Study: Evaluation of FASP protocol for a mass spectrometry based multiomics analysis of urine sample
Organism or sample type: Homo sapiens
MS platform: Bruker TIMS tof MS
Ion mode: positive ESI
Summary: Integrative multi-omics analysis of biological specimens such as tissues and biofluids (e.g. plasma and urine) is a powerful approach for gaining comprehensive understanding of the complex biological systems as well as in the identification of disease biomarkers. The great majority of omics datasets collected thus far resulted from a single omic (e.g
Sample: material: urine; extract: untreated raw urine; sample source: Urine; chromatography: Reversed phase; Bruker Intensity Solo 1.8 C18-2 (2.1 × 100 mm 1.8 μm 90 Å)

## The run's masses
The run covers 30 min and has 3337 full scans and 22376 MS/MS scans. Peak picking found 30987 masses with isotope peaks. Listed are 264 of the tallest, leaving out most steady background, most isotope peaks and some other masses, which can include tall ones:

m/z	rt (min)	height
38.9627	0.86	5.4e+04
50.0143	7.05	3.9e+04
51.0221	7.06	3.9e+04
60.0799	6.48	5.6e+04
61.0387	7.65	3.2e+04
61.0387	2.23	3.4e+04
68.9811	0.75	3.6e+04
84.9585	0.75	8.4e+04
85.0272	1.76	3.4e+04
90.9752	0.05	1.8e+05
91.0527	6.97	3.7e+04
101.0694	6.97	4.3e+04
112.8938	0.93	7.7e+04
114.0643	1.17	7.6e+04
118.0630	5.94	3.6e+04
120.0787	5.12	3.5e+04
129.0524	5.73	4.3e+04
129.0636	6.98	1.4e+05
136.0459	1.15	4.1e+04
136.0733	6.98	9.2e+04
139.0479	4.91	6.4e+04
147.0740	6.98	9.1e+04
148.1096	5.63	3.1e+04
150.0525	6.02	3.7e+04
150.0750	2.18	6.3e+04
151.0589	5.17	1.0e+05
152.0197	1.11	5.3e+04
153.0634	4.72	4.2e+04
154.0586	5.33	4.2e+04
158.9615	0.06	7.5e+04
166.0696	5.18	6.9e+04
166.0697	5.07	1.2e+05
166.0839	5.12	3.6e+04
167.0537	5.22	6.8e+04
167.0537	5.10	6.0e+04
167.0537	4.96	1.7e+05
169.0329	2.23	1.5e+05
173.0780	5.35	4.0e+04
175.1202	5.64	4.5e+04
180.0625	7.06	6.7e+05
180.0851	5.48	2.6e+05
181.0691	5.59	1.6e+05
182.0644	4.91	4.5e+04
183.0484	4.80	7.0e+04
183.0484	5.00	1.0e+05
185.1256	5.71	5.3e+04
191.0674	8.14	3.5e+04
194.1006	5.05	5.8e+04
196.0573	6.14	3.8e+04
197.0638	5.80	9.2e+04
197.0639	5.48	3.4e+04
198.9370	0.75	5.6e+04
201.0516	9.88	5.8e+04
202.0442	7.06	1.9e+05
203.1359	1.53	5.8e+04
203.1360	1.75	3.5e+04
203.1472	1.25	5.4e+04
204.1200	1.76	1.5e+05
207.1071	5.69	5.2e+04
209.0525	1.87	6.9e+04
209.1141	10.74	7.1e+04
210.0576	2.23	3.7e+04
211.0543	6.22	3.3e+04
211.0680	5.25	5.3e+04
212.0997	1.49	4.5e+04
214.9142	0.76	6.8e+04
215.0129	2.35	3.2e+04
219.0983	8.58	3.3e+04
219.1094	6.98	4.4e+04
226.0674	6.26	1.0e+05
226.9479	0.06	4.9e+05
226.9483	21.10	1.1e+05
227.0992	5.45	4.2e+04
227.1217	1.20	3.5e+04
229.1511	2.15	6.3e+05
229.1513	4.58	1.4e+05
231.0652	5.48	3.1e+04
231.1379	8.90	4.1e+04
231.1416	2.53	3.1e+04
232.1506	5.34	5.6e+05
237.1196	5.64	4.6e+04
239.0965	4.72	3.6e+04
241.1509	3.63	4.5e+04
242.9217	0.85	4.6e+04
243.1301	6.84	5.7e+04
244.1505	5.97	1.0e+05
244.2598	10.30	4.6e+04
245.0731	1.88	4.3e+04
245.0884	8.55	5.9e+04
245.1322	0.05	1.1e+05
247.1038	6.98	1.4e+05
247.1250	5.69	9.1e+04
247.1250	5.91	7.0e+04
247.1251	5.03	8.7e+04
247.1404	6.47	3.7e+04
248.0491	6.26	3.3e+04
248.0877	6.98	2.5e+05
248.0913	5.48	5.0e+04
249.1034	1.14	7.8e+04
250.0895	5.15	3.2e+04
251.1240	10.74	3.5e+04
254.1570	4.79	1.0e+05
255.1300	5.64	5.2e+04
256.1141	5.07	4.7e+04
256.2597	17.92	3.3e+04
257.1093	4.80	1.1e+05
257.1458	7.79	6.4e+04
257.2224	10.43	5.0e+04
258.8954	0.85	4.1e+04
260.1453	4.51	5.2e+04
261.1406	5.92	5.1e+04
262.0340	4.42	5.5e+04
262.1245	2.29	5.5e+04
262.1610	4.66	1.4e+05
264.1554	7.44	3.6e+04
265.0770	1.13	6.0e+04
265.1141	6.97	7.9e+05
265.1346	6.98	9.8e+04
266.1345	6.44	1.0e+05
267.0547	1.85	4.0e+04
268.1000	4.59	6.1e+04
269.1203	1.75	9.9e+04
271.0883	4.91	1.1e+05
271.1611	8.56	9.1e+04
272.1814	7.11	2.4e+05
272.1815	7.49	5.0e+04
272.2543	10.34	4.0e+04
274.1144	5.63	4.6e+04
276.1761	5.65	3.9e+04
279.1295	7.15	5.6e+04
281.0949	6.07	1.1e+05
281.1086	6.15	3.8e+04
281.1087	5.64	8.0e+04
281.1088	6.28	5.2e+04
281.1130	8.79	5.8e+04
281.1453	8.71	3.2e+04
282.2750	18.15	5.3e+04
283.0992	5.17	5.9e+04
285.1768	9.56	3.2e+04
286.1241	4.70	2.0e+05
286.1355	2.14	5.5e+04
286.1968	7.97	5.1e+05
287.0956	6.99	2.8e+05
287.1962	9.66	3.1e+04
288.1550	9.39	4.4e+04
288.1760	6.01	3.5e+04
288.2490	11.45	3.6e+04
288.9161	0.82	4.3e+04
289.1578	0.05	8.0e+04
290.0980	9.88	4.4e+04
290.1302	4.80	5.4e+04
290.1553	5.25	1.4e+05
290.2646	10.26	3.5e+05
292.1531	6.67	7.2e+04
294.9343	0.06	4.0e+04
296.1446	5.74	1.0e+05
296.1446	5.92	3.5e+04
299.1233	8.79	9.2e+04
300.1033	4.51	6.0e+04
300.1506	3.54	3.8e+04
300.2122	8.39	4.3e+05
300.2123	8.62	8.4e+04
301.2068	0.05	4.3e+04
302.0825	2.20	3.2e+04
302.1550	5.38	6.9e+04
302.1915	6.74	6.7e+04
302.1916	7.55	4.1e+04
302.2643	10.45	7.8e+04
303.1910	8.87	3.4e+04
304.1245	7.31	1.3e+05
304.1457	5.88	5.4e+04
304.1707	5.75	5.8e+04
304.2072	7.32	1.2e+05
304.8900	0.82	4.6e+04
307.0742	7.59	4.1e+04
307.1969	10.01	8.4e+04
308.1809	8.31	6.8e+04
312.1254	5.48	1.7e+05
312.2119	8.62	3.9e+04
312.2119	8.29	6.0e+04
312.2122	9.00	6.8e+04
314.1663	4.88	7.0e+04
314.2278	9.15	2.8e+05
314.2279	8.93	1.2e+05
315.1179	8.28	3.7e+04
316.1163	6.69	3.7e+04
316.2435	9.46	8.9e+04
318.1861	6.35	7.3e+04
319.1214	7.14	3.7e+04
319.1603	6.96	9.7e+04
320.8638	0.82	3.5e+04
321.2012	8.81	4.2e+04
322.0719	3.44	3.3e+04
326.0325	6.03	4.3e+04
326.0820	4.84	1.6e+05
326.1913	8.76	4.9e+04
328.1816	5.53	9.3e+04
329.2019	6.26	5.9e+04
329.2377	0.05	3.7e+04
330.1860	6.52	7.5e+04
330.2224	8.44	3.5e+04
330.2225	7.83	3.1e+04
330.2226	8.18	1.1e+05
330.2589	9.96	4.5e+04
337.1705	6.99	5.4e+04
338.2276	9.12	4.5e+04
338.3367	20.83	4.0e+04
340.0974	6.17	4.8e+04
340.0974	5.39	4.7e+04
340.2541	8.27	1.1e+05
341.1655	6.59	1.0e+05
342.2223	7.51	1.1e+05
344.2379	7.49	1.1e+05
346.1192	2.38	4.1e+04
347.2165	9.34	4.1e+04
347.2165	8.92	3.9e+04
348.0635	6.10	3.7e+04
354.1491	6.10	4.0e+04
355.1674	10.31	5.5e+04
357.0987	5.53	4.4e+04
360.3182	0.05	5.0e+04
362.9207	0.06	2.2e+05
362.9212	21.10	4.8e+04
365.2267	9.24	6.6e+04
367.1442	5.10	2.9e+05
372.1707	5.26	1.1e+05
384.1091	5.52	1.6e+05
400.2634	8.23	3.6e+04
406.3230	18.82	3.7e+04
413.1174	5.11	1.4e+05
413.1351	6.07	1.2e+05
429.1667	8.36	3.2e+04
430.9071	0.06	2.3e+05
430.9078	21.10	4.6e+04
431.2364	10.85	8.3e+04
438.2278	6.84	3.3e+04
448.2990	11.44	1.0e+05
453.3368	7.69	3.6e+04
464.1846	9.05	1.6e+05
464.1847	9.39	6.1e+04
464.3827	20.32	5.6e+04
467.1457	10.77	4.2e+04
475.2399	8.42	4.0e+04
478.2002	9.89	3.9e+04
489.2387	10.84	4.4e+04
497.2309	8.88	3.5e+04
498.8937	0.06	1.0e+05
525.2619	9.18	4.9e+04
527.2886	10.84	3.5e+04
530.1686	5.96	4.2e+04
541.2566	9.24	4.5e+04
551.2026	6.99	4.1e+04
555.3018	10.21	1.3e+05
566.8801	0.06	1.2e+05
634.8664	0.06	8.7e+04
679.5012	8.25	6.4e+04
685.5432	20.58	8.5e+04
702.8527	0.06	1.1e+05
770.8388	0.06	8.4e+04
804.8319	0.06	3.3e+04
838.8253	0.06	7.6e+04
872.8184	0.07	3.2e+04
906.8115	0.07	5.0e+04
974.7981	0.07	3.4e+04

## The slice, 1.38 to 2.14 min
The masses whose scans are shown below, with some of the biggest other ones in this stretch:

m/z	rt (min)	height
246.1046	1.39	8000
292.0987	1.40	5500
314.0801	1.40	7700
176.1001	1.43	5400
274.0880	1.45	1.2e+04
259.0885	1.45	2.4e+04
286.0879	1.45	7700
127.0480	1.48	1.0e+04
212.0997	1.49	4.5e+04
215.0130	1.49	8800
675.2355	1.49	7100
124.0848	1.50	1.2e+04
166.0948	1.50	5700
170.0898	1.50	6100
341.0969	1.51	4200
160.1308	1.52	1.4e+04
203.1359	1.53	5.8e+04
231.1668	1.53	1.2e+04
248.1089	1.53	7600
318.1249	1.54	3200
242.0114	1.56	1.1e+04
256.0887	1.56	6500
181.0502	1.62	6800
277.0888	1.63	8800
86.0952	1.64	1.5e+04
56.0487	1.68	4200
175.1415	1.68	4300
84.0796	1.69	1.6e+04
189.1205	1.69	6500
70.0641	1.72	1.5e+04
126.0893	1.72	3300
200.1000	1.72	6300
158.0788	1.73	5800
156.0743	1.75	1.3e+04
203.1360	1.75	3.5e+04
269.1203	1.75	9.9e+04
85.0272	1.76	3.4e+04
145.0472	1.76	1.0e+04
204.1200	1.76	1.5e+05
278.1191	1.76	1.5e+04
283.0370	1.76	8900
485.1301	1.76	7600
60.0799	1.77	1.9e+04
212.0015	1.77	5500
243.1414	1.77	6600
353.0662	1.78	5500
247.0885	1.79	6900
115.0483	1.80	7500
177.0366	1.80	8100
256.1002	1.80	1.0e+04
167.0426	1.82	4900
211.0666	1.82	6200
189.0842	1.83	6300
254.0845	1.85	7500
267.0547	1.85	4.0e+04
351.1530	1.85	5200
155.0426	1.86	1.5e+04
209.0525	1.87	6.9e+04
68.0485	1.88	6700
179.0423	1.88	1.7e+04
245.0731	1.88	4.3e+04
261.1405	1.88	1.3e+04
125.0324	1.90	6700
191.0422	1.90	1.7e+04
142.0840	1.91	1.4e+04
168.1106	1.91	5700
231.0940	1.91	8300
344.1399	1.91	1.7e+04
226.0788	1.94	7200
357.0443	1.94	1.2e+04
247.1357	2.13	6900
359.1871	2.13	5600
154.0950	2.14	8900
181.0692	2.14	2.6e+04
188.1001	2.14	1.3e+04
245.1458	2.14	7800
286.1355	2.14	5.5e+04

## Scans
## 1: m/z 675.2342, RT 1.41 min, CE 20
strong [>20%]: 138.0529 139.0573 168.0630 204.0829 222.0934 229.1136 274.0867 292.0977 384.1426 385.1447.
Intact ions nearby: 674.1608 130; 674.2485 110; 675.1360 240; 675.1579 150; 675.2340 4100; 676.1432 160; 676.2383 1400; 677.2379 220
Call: Likely 6'-SLN, CC(=O)NC1C(O)OC(CO)C(OC2OC(COC3(C(=O)O)CC(O)C(NC(C)=O)C(C(O)C(O)CO)O3)C(O)C(O)C2O)C1O or a close isomer (C25H42N2O19, [M+H]+). (p = 0.90).
Possible structures for C25H42N2O19 [M+H]+ (probability):
  6'-SLN, CC(=O)NC1C(O)OC(CO)C(OC2OC(COC3(C(=O)O)CC(O)C(NC(C)=O)C(C(O)C(O)CO)O3)C(O)C(O)C2O)C1O: 0.25
  Adgggg, CC(=O)NC1C(O)CC(OC2C(O)C(CO)OC(OC3C(O)C(CO)OC(O)C3NC(C)=O)C2O)(C(=O)O)OC1C(O)C(O)CO: 0.06
  CC(=O)NC1C(O)OC(COC2(C(=O)O)CC(O)C(NC(C)=O)C(C(O)C(O)CO)O2)C(OC2OC(CO)C(O)C(O)C2O)C1O: 0.04
  other: 0.65
Peak assignments:
  138.0529: C7H8NO2+
  168.0630: C8H10NO3+
  222.0934: C8H16NO6+
  274.0867: C18H12NO2+

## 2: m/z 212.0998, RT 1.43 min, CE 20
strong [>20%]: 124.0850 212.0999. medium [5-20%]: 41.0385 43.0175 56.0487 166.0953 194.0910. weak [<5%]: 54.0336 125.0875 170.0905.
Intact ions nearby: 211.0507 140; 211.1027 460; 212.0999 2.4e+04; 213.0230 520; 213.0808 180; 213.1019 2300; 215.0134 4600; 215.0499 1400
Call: Ion C9H14N3O3+, likely [M+H]+ of C9H13N3O3; structure open. (p = 0.98). Likely class: Carboxylic acids and derivatives.
Peak assignments:
  41.0385: C3H5+
  43.0175: C2H3O+
  54.0336: C3H4N+
  56.0487: C3H6N+
  124.0850: C6H10N3+ loss of C3H4O3
  166.0953: C8H12N3O+ loss of CH2O2
  170.0905: C7H12N3O2+ loss of C2H2O
  194.0910: C9H12N3O2+ loss of H2O
  212.0999: precursor

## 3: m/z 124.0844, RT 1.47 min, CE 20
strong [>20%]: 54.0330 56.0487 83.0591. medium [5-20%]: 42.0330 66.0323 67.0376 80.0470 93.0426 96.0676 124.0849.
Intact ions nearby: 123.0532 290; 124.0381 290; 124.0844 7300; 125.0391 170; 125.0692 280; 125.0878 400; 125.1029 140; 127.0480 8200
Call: Appears at about the same time as scan 2, whose fragments include this mass, so it may be a piece formed before the scan. From this scan alone: Composition C6H10N3+; not identified further. (p = 1.00).
Peak assignments:
  42.0330: C2H4N+ loss of C4H6N2
  54.0330: C3H4N+ loss of C3H6N2
  56.0487: C3H6N+ loss of C3H4N2
  66.0323: C4H4N+ loss of C2H6N2
  83.0591: C4H7N2+ loss of C2H3N
  93.0426: C5H5N2+ loss of CH5N
  124.0849: precursor

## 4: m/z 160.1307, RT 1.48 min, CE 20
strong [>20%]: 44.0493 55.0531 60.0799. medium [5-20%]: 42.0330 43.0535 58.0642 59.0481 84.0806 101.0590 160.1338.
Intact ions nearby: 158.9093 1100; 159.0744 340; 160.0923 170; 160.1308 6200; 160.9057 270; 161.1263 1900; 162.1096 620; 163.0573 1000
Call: Ion formula probably C8H18NO2+. (p = 0.76).
Peak assignments:
  42.0330: C2H4N+
  43.0535: C3H7+
  44.0493: C2H6N+
  55.0531: C4H7+
  58.0642: C3H8N+
  59.0481: C3H7O+
  60.0799: C3H10N+
  84.0806: C5H10N+ loss of C3H8O2
  101.0590: C5H9O2+ loss of C3H9N
  160.1338: precursor

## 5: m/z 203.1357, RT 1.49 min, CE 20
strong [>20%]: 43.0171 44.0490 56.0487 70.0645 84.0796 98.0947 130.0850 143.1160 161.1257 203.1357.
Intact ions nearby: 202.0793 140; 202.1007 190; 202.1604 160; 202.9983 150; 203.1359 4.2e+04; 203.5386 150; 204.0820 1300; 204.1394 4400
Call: Ion C9H19N2O3+, likely [M+H]+ of C9H18N2O3; structure open. (p = 0.97). Likely class: Carboxylic acids and derivatives.
Possible structures for C9H18N2O3 [M+H]+ (probability):
  N2-acetyl,N6-methyllysine, CNCCCCC(NC(C)=O)C(=O)O: 0.21
  other: 0.79
Peak assignments:
  43.0171: C2H3O+
  44.0490: C2H6N+
  56.0487: C3H6N+
  70.0645: C4H8N+
  84.0796: C5H10N+
  98.0947: C6H12N+
  130.0850: C6H12NO2+ loss of C3H7NO
  143.1160: C7H15N2O+ loss of C2H4O2
  203.1357: precursor

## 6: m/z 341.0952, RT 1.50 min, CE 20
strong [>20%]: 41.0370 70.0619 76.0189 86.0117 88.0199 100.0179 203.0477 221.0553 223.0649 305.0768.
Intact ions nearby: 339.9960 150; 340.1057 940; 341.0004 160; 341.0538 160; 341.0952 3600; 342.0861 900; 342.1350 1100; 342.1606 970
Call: Losses from the precursor: 2 H2O to 305.0768. Fragments with one fitting formula: 41.0370 C3H5+.

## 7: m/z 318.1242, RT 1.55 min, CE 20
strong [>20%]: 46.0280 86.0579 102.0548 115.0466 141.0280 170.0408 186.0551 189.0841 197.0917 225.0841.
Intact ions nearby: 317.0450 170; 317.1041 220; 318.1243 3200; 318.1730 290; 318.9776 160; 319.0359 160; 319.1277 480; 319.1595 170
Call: Losses from the precursor: C5H7NO3 to 189.0841, C8H13NO5 to 115.0466. Fragments with one fitting formula: 102.0548 C4H8NO2+, 86.0579 C4H8NO+.

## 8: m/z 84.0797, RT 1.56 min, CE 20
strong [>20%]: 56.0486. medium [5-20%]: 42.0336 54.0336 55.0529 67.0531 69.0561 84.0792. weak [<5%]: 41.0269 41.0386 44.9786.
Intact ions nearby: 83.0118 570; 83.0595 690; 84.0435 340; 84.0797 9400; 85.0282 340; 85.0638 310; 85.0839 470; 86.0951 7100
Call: Composition C5H10N+; not identified further. Possibly formed in the source. (p = 1.00).
Peak assignments:
  42.0336: C2H4N+ loss of C3H6
  54.0336: C3H4N+ loss of C2H6
  55.0529: C4H7+ loss of CH3N
  56.0486: C3H6N+ loss of C2H4
  67.0531: C5H7+ loss of NH3
  84.0792: precursor

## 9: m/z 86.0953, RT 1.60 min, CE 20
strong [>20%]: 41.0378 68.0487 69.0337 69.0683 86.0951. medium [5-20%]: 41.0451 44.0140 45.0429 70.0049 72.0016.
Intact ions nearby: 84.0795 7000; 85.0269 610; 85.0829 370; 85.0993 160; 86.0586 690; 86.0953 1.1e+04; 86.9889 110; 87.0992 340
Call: Ion formula probably C5H12N+. (p = 0.85). Likely class: Organonitrogen compounds.
Peak assignments:
  41.0378: C3H5+ loss of C2H7N
  69.0683: C5H9+ loss of NH3
  86.0951: precursor

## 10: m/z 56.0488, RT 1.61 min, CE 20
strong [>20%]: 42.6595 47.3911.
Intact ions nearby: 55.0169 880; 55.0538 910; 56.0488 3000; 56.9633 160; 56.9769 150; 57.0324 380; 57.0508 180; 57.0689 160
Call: Composition C3H6N+; not identified further. Possibly formed in the source. Some main peaks are unassigned, so the spectrum may be mixed.

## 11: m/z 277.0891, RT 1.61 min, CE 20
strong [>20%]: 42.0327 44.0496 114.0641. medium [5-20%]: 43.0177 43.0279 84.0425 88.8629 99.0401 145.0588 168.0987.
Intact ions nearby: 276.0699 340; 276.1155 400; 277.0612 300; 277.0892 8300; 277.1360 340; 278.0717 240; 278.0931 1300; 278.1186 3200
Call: Ion formula probably C12H13N4O4+. A better scan would help confirm this. (p = 0.78).
Peak assignments:
  42.0327: C2H4N+
  43.0177: C2H3O+
  44.0496: C2H6N+
  114.0641: C4H8N3O+
  145.0588: C5H9N2O3+

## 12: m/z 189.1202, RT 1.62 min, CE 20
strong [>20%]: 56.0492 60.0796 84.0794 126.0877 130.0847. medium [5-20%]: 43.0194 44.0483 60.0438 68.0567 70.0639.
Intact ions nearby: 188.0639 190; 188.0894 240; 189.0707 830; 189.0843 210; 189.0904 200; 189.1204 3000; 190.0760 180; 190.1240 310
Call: Ion formula probably C8H17N2O3+. (p = 0.73).
Possible structures (probability):
  N-alpha-acetyllysine, CC(=O)NC(CCCCN)C(=O)O as [M+H]+: 0.25
  1-acetylpiperidine-2-carboxylic acid, CC(=O)N1CCCCC1C(=O)O as [M+NH4]+: 0.09
  other: 0.66
Peak assignments:
  43.0194: C2H3O+
  44.0483: C2H6N+
  56.0492: C3H6N+
  60.0438: C2H6NO+
  60.0796: C3H10N+
  70.0639: C4H8N+
  84.0794: C5H10N+
  130.0847: C6H12NO2+ loss of C2H5NO

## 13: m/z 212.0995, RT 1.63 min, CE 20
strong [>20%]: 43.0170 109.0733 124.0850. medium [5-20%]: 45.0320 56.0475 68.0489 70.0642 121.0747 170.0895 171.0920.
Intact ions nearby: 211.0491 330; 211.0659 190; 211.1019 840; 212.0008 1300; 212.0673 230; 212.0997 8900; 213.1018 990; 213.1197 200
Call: Ion C9H14N3O3+, likely [M+H]+ of C9H13N3O3; structure open. (p = 0.95).
Possible structures for C9H13N3O3 [M+H]+ (probability):
  N-Acetyl-1-methyl-histidine, CC(=O)NC(Cc1cn(C)cn1)C(=O)O: 0.33
  N-Acetyl-3-methylhistidine, CC(=O)NC(Cc1cncn1C)C(=O)O: 0.04
  other: 0.63
Peak assignments:
  43.0170: C2H3O+
  56.0475: C3H6N+
  68.0489: C4H6N+
  70.0642: C4H8N+
  121.0747: C7H9N2+ loss of C2H5NO3
  124.0850: C6H10N3+ loss of C3H4O3

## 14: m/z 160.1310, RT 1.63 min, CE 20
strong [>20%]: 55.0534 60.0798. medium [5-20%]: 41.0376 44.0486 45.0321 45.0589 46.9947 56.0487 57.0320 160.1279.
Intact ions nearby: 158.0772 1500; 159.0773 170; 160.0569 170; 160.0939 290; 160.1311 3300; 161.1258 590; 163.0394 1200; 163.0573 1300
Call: Composition C8H18NO2+; not identified further. (p = 1.00).
Peak assignments:
  41.0376: C3H5+
  44.0486: C2H6N+
  45.0321: C2H5O+
  55.0534: C4H7+
  56.0487: C3H6N+
  57.0320: C3H5O+
  60.0798: C3H10N+

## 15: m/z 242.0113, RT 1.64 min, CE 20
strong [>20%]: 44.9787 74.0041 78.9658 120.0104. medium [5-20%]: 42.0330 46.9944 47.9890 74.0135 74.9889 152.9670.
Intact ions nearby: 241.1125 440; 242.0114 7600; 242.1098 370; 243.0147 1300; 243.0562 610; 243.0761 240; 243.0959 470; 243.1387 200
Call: Ion C6H12NO5S2+, likely [M+H]+ of C6H11NO5S2; structure open. (p = 0.94). Likely class: Carboxylic acids and derivatives.
Possible structures for C6H11NO5S2 [M+H]+ (probability):
  3-Mercaptolactate-cysteine disulfide, NC(CSSCC(O)C(=O)O)C(=O)O: 0.33
  other: 0.67
Peak assignments:
  42.0330: C2H4N+
  44.9787: CHS+
  46.9944: CH3S+
  74.9889: C2H3OS+
  78.9658: CH3S2+
  120.0104: C3H6NO2S+
  152.9670: C3H5O3S2+ loss of C3H7NO2

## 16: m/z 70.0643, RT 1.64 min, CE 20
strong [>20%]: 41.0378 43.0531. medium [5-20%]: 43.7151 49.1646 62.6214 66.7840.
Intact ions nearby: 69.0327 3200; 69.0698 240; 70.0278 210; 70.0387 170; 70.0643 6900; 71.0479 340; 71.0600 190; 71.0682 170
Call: Composition C4H8N+; not identified further. A better scan would help confirm this. (p = 0.96).
Peak assignments:
  41.0378: C3H5+ loss of CH3N
  43.0531: C3H7+ loss of HCN

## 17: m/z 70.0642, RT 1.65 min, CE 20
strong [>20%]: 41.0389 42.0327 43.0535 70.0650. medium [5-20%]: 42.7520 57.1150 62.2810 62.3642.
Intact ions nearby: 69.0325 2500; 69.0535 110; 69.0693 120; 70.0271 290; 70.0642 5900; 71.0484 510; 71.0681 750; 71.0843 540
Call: Ion C4H8N+, likely [M+H]+ of C4H7N; structure open. (p = 0.95).
Possible structures for C4H7N [M+H]+ (probability):
  Butyronitrile, CCCC#N: 0.09
  1-Pyrroline, C1=NCCC1: 0.04
  other: 0.87
Peak assignments:
  41.0389: C3H5+ loss of CH3N
  42.0327: C2H4N+ loss of C2H4
  43.0535: C3H7+ loss of HCN
  70.0650: precursor

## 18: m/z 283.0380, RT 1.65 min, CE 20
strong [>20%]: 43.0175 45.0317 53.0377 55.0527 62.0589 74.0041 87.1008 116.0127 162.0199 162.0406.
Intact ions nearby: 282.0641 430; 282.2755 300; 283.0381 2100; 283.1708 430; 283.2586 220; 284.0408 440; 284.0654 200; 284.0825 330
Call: Ion formula probably C8H15N2O5S2+. Another ion of the same compound would help confirm this. (p = 0.75).
Peak assignments:
  43.0175: C2H3O+
  45.0317: C2H5O+
  53.0377: C4H5+
  55.0527: C4H7+
  62.0589: C2H8NO+
  74.0041: C2H4NS+
  162.0199: C5H8NO3S+

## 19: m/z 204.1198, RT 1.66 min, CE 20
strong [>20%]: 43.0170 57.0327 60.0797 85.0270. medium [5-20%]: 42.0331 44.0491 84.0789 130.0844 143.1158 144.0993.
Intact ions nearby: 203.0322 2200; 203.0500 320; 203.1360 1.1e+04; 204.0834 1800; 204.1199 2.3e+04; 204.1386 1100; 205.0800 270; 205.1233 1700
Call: Composition C9H18NO4+; not identified further. (p = 1.00).
Peak assignments:
  42.0331: C2H4N+
  43.0170: C2H3O+
  44.0491: C2H6N+
  57.0327: C3H5O+
  60.0797: C3H10N+
  84.0789: C5H10N+
  85.0270: C4H5O2+
  130.0844: C6H12NO2+ loss of C3H6O2
  144.0993: C7H14NO2+ loss of C2H4O2

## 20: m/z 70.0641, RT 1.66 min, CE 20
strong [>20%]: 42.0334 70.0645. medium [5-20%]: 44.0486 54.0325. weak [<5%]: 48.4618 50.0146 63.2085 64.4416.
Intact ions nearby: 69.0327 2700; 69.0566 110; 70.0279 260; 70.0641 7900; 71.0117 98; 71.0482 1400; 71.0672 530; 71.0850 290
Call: Ion formula probably C4H8N+. (p = 0.62).
Possible structures for C4H7N [M+H]+ (probability):
  1-Pyrroline, C1=NCCC1: 0.17
  other: 0.83
Peak assignments:
  42.0334: C2H4N+ loss of C2H4
  44.0486: C2H6N+ loss of C2H2
  54.0325: C3H4N+ loss of CH4
  70.0645: precursor

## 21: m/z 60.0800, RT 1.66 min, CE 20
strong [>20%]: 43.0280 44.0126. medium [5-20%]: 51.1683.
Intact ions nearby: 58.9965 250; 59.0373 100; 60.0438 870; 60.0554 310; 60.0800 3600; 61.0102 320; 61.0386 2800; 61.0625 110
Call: Composition C3H10N+; not identified further. Possibly formed in the source. Some main peaks are unassigned, so the spectrum may be mixed.

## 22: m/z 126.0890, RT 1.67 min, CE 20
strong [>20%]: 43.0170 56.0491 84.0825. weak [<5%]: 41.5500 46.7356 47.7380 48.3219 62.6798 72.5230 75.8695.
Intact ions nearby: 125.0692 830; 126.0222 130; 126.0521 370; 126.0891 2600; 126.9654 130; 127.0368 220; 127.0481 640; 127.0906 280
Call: Composition C7H12NO+; not identified further. A better scan would help confirm this. (p = 0.93).
Peak assignments:
  43.0170: C2H3O+ loss of C5H9N
  56.0491: C3H6N+ loss of C4H6O

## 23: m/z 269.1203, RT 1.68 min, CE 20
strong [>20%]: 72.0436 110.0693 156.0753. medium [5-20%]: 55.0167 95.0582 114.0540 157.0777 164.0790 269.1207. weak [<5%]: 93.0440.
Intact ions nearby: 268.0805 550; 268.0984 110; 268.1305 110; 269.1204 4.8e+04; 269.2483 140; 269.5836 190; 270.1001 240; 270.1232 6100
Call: [M+H]+ of C11H16N4O4: N-Acetyl-L-carnosine, CC(=O)NCCC(=O)NC(Cc1cnc[nH]1)C(=O)O. (p = 0.90).
Possible structures for C11H16N4O4 [M+H]+ (probability):
  N-Acetyl-L-carnosine, CC(=O)NCCC(=O)NC(Cc1cnc[nH]1)C(=O)O: 0.90
  other: 0.10
Peak assignments:
  55.0167: C3H3O+
  72.0436: C3H6NO+
  93.0440: C5H5N2+
  95.0582: C5H7N2+
  110.0693: C5H8N3+ histidine immonium
  114.0540: C5H8NO2+ (*C(=O)CCNC(C)=O)
  156.0753: C6H10N3O2+ (*NC(Cc1cnc[nH]1)C(=O)O)
  269.1207: precursor

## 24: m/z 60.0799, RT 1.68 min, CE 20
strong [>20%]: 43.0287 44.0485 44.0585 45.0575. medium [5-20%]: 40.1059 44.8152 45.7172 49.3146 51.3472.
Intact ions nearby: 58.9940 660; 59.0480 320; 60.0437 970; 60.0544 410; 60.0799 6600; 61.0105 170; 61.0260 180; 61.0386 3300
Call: Composition C3H10N+; not identified further. A better scan would help confirm this. (p = 0.98).
Possible structures for C3H9N [M+H]+ (probability):
  Trimethylamine, CN(C)C: 0.14
  Isopropylamine, CC(C)N: 0.13
  Ethylmethylamine, CCNC: 0.07
  Propylamine, CCCN: 0.04
  other: 0.62
Peak assignments:
  44.0485: C2H6N+ loss of CH4

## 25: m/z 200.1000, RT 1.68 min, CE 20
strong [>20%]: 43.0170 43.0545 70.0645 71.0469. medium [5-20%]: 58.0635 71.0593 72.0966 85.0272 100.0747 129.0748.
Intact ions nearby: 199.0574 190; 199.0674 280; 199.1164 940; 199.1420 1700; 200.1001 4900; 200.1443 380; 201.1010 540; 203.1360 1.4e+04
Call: [M+H-H2O]+ of C8H15N3O4; a weak lead is Acetylcitrulline, CC(=O)NC(CCCNC(N)=O)C(=O)O or something close to it. (p = 0.55). Likely class: Carboxylic acids and derivatives. A better scan would help confirm this.
Possible structures for C8H15N3O4 [M+H-H2O]+ (probability):
  Acetylcitrulline, CC(=O)NC(CCCNC(N)=O)C(=O)O: 0.36
  other: 0.64
Peak assignments:
  43.0170: C2H3O+
  43.0545: C3H7+
  58.0635: C3H8N+
  70.0645: C4H8N+
  71.0593: C3H7N2+
  85.0272: C4H5O2+
  100.0747: C5H10NO+

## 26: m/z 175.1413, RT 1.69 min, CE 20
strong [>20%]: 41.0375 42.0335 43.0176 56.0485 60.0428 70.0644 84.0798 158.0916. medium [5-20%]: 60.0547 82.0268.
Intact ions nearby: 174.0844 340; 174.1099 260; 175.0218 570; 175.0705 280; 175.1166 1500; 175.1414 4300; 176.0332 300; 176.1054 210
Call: Composition C8H19N2O2+; not identified further. A better scan would help confirm this. (p = 0.95).
Peak assignments:
  41.0375: C3H5+
  42.0335: C2H4N+
  43.0176: C2H3O+
  56.0485: C3H6N+
  60.0428: C2H6NO+
  70.0644: C4H8N+
  82.0268: C4H4NO+
  84.0798: C5H10N+ loss of C3H9NO2

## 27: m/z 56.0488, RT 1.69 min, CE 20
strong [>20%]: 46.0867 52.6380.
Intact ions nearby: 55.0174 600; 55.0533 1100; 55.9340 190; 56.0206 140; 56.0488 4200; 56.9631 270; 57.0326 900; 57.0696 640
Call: Ion formula probably C3H6N+. Possibly formed in the source. Some main peaks are unassigned, so the spectrum may be mixed.

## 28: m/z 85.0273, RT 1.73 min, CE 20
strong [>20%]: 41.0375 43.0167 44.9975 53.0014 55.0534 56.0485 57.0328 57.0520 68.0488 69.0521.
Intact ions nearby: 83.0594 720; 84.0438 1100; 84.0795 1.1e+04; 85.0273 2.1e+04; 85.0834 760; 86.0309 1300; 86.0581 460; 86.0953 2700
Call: Appears at about the same time as scan 19, whose fragments include this mass, so it may be a piece formed before the scan. From this scan alone: Composition C4H5O2+; not identified further. Possibly formed in the source. (p = 0.98).
Peak assignments:
  41.0375: C3H5+ loss of CO2
  43.0167: C2H3O+ loss of C2H2O
  44.9975: CHO2+ loss of C3H4
  53.0014: C3HO+ loss of CH4O
  57.0328: C3H5O+ loss of CO

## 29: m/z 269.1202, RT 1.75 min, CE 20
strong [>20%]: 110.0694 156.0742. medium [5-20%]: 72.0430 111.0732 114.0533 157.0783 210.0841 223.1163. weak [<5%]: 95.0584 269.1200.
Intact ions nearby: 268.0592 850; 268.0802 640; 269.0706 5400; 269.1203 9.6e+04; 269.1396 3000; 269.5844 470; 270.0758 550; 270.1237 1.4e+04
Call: [M+H]+ of C11H16N4O4: N-Acetyl-L-carnosine, CC(=O)NCCC(=O)NC(Cc1cnc[nH]1)C(=O)O. (p = 0.91).
Possible structures for C11H16N4O4 [M+H]+ (probability):
  N-Acetyl-L-carnosine, CC(=O)NCCC(=O)NC(Cc1cnc[nH]1)C(=O)O: 0.91
  other: 0.09
Peak assignments:
  72.0430: C3H6NO+
  95.0584: C5H7N2+
  110.0694: C5H8N3+ histidine immonium
  114.0533: C5H8NO2+ (*C(=O)CCNC(C)=O)
  156.0742: C6H10N3O2+ (*NC(Cc1cnc[nH]1)C(=O)O)
  210.0841: C9H12N3O3+ (*CCC(=O)NC(Cc1cnc[nH]1)C(=O)O)
  223.1163: C10H15N4O2+ loss of CH2O2
  269.1200: precursor

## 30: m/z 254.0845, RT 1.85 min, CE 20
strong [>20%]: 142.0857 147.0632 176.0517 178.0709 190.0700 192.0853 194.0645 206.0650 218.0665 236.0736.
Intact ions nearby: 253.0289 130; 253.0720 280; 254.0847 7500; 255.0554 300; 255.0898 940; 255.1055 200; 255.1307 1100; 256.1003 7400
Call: Losses from the precursor: H2O to 236.0736, C2H4O2 to 194.0645, CH2O2 + H2O to 190.0700.

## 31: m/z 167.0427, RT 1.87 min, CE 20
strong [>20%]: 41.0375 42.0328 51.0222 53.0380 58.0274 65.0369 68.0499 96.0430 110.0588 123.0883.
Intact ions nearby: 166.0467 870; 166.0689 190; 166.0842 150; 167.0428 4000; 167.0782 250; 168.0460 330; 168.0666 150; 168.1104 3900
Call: Tentative formulas, best first: C7H7N2O3+, score 0.74. Top candidate: [M+H]+ of C7H6N2O3. Assuming C7H7N2O3+: fragments: 96.0430 C5H6NO+, 68.0499 C4H6N+, 65.0369 C5H5+, 58.0274 C2H4NO+, 53.0380 C4H5+, 51.0222 C4H3+, 42.0328 C2H4N+, 41.0375 C3H5+.

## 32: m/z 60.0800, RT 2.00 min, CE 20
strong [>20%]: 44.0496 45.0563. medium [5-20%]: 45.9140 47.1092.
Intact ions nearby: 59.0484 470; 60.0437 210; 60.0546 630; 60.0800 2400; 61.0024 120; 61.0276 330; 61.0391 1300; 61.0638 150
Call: Ion formula probably C3H10N+. Possibly formed in the source. (p = 0.64).
Peak assignments:
  44.0496: C2H6N+ loss of CH4

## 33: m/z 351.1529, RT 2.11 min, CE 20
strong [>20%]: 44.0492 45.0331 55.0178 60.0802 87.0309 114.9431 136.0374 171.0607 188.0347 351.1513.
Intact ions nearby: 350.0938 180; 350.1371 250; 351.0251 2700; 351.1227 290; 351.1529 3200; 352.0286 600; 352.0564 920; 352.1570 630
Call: Fragments with one fitting formula: 60.0802 C3H10N+, 55.0178 C3H3O+, 45.0331 C2H5O+, 44.0492 C2H6N+. Tentative formulas, best first: C17H23N2O6+, score 0.25. The spectrum may be mixed.

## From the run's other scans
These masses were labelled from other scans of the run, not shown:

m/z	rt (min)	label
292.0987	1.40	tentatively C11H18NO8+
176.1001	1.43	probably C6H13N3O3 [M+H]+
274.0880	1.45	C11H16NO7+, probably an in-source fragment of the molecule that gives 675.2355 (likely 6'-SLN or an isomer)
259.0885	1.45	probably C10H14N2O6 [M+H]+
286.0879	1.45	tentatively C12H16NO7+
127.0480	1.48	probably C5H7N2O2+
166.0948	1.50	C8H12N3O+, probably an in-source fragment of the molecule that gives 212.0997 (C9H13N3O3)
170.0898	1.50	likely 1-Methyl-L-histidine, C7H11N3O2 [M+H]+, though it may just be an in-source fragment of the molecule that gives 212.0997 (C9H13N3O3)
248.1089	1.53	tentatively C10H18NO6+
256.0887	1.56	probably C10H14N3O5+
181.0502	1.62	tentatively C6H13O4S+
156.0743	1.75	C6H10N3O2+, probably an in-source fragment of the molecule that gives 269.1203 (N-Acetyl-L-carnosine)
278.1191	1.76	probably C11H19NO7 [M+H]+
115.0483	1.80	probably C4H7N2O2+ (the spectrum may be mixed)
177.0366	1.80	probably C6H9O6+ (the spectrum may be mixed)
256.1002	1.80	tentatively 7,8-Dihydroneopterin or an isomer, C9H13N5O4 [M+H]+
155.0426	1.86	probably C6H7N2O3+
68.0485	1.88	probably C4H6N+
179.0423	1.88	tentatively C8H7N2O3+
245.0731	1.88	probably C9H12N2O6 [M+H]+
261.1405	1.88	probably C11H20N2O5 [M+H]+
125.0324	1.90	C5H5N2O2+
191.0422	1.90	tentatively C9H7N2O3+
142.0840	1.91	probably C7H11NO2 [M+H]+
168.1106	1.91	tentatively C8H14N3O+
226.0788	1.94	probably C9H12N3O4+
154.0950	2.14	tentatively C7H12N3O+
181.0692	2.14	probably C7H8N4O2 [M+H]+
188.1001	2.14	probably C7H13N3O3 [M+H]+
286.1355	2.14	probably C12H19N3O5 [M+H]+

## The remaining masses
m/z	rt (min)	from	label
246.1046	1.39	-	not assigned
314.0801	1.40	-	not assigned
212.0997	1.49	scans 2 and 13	probably C9H13N3O3 [M+H]+
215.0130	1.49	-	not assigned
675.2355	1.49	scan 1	likely 6'-SLN or an isomer, C25H42N2O19 [M+H]+
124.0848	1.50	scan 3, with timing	C6H10N3+, probably an in-source fragment of the molecule that gives 212.0997 (C9H13N3O3)
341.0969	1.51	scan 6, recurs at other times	not assigned (perhaps background, or a peak's tail)
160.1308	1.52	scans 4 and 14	tentatively C8H18NO2+
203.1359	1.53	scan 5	probably C9H18N2O3 [M+H]+
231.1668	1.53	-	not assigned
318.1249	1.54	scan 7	not assigned
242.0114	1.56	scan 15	probably C6H11NO5S2 [M+H]+
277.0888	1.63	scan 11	tentatively C12H13N4O4+
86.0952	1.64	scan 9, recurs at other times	tentatively C5H12N+ (perhaps background, or a peak's tail)
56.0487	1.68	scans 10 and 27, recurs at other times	probably C3H6N+ (the spectrum may be mixed) (perhaps background, or a peak's tail)
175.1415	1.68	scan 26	probably C8H19N2O2+
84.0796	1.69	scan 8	C5H10N+
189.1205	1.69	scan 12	tentatively C8H17N2O3+
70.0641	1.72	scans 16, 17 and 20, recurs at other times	probably C4H7N [M+H]+ (perhaps background, or a peak's tail)
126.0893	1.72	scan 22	probably C7H12NO+
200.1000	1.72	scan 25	tentatively Acetylcitrulline or an isomer, C8H15N3O4 [M+H-H2O]+
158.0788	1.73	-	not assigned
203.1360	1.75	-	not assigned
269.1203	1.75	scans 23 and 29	N-Acetyl-L-carnosine, C11H16N4O4 [M+H]+
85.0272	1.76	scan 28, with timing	C4H5O2+, probably an in-source fragment of the molecule that gives 204.1200 (C9H18NO4+)
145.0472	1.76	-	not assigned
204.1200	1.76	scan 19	C9H18NO4+
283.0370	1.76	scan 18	tentatively C8H15N2O5S2+
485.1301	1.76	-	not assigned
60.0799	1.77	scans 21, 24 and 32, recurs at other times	probably C3H10N+ (the spectrum may be mixed) (perhaps background, or a peak's tail)
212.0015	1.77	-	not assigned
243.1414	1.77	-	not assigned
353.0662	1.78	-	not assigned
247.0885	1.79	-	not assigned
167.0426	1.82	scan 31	not assigned
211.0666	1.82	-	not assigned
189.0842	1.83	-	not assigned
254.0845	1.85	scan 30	not assigned
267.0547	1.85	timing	probably [M+Na]+ of the molecule that gives 245.0731 (C9H12N2O6)
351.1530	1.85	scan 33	not assigned
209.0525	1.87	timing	probably [M+H-2H2O]+ of the molecule that gives 245.0731 (C9H12N2O6)
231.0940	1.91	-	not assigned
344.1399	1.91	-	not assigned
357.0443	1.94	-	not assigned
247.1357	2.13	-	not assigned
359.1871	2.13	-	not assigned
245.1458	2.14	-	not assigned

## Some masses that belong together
- At 1.49 min, 2 masses probably come from one molecule, likely 6'-SLN or an isomer (C25H42N2O19): 675.2355 [M+H]+ and 274.0880 fragment.
- At 1.49 min, 3 masses probably come from one molecule, C9H13N3O3: 212.0997 [M+H]+, 124.0848 fragment and 166.0948 fragment.
- At 1.75 min, 2 masses probably come from one molecule, N-Acetyl-L-carnosine (C11H16N4O4): 269.1203 [M+H]+ and 156.0743 fragment.
- At 1.88 min, 3 masses probably come from one molecule, C9H12N2O6: 245.0731 [M+H]+, 267.0547 [M+Na]+ and 209.0525 [M+H-2H2O]+.